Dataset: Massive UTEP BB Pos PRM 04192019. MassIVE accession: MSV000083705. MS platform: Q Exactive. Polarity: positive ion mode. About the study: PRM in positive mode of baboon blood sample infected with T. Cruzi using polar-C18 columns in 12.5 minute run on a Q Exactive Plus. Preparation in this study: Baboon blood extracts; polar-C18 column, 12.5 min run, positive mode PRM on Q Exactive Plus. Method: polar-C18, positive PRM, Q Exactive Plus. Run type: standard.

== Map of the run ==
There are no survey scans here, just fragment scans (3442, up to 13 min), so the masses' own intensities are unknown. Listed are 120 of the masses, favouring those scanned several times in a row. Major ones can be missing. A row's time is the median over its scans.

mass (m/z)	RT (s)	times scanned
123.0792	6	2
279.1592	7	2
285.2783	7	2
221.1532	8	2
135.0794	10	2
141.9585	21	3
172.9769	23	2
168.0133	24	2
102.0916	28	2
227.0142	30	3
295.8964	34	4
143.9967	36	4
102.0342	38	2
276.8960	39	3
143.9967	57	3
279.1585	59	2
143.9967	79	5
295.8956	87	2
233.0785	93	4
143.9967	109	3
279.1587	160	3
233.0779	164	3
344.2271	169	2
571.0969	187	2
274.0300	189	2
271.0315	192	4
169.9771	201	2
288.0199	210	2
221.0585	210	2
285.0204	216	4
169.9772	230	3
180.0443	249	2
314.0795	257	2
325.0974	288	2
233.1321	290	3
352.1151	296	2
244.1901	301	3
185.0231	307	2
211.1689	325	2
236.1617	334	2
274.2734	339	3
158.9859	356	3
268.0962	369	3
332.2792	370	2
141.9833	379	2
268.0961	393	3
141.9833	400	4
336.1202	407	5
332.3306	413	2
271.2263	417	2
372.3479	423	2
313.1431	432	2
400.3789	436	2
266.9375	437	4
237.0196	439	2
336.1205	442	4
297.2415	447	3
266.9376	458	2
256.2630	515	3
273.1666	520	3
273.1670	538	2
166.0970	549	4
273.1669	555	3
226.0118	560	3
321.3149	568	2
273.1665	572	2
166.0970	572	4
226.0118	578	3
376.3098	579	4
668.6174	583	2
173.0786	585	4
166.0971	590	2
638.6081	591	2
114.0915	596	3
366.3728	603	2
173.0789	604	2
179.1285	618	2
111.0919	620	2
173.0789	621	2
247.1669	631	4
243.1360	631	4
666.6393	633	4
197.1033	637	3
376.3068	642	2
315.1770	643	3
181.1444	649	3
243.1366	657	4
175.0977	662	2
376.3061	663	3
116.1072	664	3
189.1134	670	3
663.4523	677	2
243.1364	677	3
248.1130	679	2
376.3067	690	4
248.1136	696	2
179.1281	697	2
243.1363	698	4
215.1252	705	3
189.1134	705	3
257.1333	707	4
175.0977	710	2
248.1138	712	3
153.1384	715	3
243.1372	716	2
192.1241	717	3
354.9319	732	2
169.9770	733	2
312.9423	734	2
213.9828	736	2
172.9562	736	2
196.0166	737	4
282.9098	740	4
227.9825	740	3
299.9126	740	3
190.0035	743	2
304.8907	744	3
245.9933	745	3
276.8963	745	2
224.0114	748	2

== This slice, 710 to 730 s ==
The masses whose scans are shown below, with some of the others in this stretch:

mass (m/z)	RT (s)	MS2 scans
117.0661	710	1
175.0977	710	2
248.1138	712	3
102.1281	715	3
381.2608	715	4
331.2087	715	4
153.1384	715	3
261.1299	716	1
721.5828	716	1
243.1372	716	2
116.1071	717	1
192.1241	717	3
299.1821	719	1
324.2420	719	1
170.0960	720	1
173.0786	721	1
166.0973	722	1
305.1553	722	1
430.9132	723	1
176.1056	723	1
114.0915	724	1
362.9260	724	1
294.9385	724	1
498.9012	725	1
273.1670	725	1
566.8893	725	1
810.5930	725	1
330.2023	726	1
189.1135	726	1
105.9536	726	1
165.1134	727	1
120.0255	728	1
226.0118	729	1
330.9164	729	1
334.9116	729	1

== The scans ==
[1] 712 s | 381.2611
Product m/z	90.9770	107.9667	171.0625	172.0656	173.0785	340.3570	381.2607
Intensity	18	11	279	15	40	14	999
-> Tentative composition C20H38NaO5+.
Peak formulas, by exact mass:
- 381.2607 precursor
- 173.0785 C6H14NaO4+
- 171.0625 C6H12NaO4+

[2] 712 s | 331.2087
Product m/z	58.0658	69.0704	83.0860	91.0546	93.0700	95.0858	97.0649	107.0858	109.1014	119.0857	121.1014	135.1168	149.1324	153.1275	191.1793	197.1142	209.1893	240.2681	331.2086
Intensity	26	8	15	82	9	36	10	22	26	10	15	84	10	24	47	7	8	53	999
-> Low-mass fragments fit 153.1275 C10H17O+, 149.1324 C11H17+, 135.1168 C10H15+, 121.1014 C9H13+, 119.0857 C9H11+, 109.1014 C8H13+, 107.0858 C8H11+, 97.0649 C6H9O+, 95.0858 C7H11+, 93.0700 C7H9+, 91.0546 C7H7+, 83.0860 C6H11+, 69.0704 C5H9+, 58.0658 C3H8N+. Possible markers: 91.0546 (benzyl or tropylium). No confident formula. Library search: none.

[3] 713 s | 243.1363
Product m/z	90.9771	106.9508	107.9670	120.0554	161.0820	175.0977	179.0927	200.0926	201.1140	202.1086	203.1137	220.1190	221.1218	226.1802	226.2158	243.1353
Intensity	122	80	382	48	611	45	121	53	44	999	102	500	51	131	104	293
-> Tentative composition C12H15N6+. Another ion of the same compound would help confirm this.
Peak formulas, by exact mass:
- 243.1353 precursor
- 202.1086 C10H12N5+ loss of C2H3N
- 201.1140 C11H13N4+ loss of CH2N2
- 200.0926 C10H10N5+ loss of C2H5N
- 175.0977 C9H11N4+ loss of C3H4N2
- 161.0820 C8H9N4+ loss of C4H6N2
- 120.0554 C6H6N3+

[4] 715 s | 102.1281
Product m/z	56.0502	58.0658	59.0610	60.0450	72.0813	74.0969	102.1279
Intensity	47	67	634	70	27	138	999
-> Ion formula C6H16N+; adduct and structure open.

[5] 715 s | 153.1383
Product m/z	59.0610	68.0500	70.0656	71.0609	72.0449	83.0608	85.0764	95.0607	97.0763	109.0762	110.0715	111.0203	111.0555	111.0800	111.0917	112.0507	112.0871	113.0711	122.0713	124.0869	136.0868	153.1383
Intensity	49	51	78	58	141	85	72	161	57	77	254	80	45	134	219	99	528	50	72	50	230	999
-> Ion formula C9H17N2+; adduct and structure open.

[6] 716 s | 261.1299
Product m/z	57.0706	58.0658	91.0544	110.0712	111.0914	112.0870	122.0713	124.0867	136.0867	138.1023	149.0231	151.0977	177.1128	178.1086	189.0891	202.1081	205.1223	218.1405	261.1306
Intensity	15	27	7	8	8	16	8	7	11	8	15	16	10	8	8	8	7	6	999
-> Low-mass fragments fit 91.0544 C7H7+, 58.0658 C3H8N+, 57.0706 C4H9+. Possible markers: 91.0544 (benzyl or tropylium). No confident formula. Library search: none.

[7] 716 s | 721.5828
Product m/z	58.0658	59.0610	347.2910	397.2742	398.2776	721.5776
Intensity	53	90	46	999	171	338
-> Low-mass fragments fit 59.0610 C2H7N2+, 58.0658 C3H8N+. No confident formula. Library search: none.

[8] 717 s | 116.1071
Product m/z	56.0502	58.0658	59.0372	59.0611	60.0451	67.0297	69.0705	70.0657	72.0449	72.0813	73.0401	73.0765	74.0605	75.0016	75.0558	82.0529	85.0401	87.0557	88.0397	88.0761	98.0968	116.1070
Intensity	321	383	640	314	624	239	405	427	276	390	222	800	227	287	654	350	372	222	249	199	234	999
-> Ion formula C6H14NO+; adduct and structure open.

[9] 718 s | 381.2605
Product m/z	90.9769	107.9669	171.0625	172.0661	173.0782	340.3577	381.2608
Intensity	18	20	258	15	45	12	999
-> Tentative composition C20H38NaO5+.
Peak formulas, by exact mass:
- 381.2608 precursor
- 173.0782 C6H14NaO4+
- 171.0625 C6H12NaO4+

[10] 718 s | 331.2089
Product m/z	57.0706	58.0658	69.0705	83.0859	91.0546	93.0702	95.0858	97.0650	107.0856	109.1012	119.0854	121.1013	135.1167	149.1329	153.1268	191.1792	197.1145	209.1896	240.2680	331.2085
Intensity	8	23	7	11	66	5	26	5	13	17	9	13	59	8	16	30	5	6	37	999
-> Low-mass fragments fit 149.1329 C11H17+, 135.1167 C10H15+, 121.1013 C9H13+, 119.0854 C9H11+, 109.1012 C8H13+, 107.0856 C8H11+, 97.0650 C6H9O+, 95.0858 C7H11+, 93.0702 C7H9+, 91.0546 C7H7+, 83.0859 C6H11+, 69.0705 C5H9+, 58.0658 C3H8N+, 57.0706 C4H9+. Possible markers: 91.0546 (benzyl or tropylium). No confident formula. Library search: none.

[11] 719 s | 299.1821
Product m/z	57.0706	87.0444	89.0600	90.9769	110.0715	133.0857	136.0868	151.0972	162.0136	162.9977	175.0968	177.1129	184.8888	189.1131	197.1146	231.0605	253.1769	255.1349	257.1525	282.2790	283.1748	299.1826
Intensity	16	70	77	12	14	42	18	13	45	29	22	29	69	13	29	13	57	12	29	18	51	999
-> Tentative composition C14H28NaO5+. A better scan would help confirm this.
Peak formulas, by exact mass:
- 299.1826 precursor
- 253.1769 C13H26NaO3+ loss of CH2O2
- 197.1146 C9H18NaO3+
- 189.1131 C9H17O4+
- 177.1129 C8H17O4+
- 175.0968 C8H15O4+
- 151.0972 C6H15O4+
- 133.0857 C6H13O3+
- 89.0600 C4H9O2+
- 87.0444 C4H7O2+
- 57.0706 C4H9+

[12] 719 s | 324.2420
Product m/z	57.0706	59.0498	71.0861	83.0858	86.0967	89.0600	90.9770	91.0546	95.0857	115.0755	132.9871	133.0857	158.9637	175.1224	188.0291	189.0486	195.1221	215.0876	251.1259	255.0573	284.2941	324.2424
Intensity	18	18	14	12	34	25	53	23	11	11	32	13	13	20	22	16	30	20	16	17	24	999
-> Low-mass fragments fit 115.0755 C6H11O2+, 95.0857 C7H11+, 91.0546 C7H7+, 89.0600 C4H9O2+, 86.0967 C5H12N+, 83.0858 C6H11+, 71.0861 C5H11+, 59.0498 C3H7O+, 57.0706 C4H9+. Possible markers: 91.0546 (benzyl or tropylium), 89.0600 (polyethylene glycol unit), 86.0967 (leucine or isoleucine immonium). No confident formula. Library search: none.

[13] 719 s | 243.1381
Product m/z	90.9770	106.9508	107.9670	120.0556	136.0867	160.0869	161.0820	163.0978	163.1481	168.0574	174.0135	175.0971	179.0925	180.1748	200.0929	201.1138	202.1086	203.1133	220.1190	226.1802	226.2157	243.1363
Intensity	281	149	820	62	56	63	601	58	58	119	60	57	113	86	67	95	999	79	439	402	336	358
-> Low-mass fragments fit 163.1481 C12H19+, 136.0867 C7H10N3+. No confident formula. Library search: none.

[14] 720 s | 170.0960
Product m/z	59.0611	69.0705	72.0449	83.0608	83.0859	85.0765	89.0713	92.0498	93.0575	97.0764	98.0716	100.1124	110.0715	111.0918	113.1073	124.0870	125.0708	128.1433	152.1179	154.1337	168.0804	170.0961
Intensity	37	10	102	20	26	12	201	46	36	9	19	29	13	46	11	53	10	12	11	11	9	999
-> Tentative composition C12H12N+.

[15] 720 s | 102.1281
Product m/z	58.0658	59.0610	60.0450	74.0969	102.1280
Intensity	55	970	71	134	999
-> Ion formula C6H16N+; adduct and structure open.

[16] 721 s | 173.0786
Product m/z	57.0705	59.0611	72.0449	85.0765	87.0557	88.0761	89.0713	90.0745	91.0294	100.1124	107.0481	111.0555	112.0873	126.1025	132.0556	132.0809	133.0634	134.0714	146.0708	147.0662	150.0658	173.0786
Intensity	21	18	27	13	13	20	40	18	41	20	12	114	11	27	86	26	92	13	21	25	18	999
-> Low-mass fragments fit 134.0714 C7H8N3+, 112.0873 C5H10N3+, 111.0555 C5H7N2O+, 91.0294 C5H3N2+, 57.0705 C4H9+. No confident formula. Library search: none.

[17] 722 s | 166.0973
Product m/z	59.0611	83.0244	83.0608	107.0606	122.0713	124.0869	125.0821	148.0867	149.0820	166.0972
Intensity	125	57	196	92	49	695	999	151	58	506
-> Ion C8H12N3O+, likely [M+H]+ of C8H11N3O; structure open.
Peak formulas, by exact mass:
- 166.0972 precursor
- 148.0867 C8H10N3+ loss of H2O
- 124.0869 C6H10N3+ loss of C2H2O
- 122.0713 C6H8N3+ loss of C2H4O
- 107.0606 C6H7N2+ loss of C2H5NO
- 83.0608 C4H7N2+ loss of C4H5NO
- 83.0244 C3H3N2O+ loss of C5H9N
- 59.0611 C2H7N2+
Possible structures for C8H11N3O [M+H]+ (probability):
- 0.09 N-(2,5-dimethylpyrimidin-4-yl)acetamide, CC(=O)Nc1nc(C)ncc1C (in silico)
- 0.04 CC(=O)Nc1cnc(C)nc1C (in silico)
- 0.04 CC(=O)Nc1nc(C)cnc1C (in silico)
- 0.83 other

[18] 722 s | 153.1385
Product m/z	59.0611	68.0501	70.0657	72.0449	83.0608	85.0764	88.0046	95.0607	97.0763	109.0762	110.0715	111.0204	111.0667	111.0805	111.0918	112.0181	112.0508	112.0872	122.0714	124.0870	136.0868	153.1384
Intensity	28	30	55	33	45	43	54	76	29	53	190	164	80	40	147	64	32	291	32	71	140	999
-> Ion formula C9H17N2+; adduct and structure open. A better scan would help confirm this.

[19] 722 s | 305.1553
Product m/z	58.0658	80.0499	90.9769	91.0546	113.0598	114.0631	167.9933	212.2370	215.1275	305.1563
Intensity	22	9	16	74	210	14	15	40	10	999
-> Low-mass fragments fit 113.0598 C6H9O2+, 91.0546 C7H7+, 58.0658 C3H8N+. Possible markers: 91.0546 (benzyl or tropylium). No confident formula. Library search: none.

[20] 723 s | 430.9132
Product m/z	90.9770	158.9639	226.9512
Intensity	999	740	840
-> Likely salt cluster ion.

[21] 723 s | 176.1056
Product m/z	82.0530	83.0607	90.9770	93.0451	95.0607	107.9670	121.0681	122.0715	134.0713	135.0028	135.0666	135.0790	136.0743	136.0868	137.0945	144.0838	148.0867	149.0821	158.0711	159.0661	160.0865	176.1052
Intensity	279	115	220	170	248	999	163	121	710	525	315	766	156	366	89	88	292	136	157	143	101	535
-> Low-mass fragments fit 160.0865 C9H10N3+, 148.0867 C8H10N3+, 136.0868 C7H10N3+, 135.0666 C6H7N4+, 134.0713 C7H8N3+, 122.0715 C6H8N3+. No confident formula. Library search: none.

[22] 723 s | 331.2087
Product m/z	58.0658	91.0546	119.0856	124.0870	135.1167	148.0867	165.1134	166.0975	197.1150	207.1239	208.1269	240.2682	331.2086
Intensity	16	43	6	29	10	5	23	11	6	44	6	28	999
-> Low-mass fragments fit 166.0975 C8H12N3O+, 148.0867 C8H10N3+, 135.1167 C10H15+, 124.0870 C6H10N3+, 119.0856 C9H11+, 91.0546 C7H7+, 58.0658 C3H8N+. Possible markers: 91.0546 (benzyl or tropylium). Ranked ion formulas (unconfirmed): C13H27N6O4+ 0.35. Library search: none.

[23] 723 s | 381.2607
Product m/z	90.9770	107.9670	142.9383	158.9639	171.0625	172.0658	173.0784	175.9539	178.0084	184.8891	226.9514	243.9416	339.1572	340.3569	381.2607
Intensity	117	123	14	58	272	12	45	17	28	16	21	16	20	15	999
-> Tentative composition C20H38NaO5+. Another ion of the same compound would help confirm this.

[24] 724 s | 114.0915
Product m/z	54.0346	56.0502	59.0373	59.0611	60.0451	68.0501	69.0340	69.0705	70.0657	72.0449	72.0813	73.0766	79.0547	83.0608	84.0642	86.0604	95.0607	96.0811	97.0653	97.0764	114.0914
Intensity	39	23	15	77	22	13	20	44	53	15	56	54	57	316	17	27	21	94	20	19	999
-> Ion C6H12NO+, likely [M+H]+ of C6H11NO; structure open.

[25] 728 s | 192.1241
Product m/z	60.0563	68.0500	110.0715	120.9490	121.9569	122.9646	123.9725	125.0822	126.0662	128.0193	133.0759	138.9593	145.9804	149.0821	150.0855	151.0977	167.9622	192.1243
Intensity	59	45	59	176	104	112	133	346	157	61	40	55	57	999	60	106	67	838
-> Ion C9H14N5+, likely [M+H]+ of C9H13N5; structure open.
Peak formulas, by exact mass:
- 192.1243 precursor
- 151.0977 C7H11N4+ loss of C2H3N
- 149.0821 C7H9N4+ loss of C2H5N
- 133.0759 C8H9N2+ loss of CH5N3
- 125.0822 C5H9N4+ loss of C4H5N
- 110.0715 C5H8N3+ loss of C4H6N2
- 68.0500 C4H6N+

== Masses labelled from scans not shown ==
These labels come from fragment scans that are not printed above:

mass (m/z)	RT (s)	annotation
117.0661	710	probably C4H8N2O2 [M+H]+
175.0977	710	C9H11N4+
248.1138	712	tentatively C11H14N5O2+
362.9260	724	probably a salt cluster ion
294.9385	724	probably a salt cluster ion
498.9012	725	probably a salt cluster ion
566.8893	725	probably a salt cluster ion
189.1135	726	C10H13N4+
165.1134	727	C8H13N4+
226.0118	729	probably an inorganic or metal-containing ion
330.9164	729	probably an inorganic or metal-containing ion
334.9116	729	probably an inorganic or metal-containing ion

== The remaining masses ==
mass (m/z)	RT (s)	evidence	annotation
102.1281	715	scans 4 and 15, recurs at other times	probably C6H16N+ (perhaps background, or a peak's tail)
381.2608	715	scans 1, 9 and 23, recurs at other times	tentatively C20H38NaO5+ (perhaps background, or a peak's tail)
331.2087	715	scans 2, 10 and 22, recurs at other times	unknown (perhaps background, or a peak's tail)
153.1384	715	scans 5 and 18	probably C9H17N2+
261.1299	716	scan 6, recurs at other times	unknown (perhaps background, or a peak's tail)
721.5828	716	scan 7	unknown
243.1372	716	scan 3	tentatively C12H15N6+
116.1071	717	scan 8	probably C6H14NO+
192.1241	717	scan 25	probably C9H13N5 [M+H]+
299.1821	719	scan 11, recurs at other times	tentatively C14H28NaO5+ (perhaps background, or a peak's tail)
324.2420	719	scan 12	unknown
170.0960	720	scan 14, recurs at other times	tentatively C12H12N+ (perhaps background, or a peak's tail)
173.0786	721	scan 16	unknown
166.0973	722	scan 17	probably C8H11N3O [M+H]+
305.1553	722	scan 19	unknown
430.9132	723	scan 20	probably a salt cluster ion
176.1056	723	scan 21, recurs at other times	unknown (perhaps background, or a peak's tail)
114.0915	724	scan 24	probably C6H11NO [M+H]+
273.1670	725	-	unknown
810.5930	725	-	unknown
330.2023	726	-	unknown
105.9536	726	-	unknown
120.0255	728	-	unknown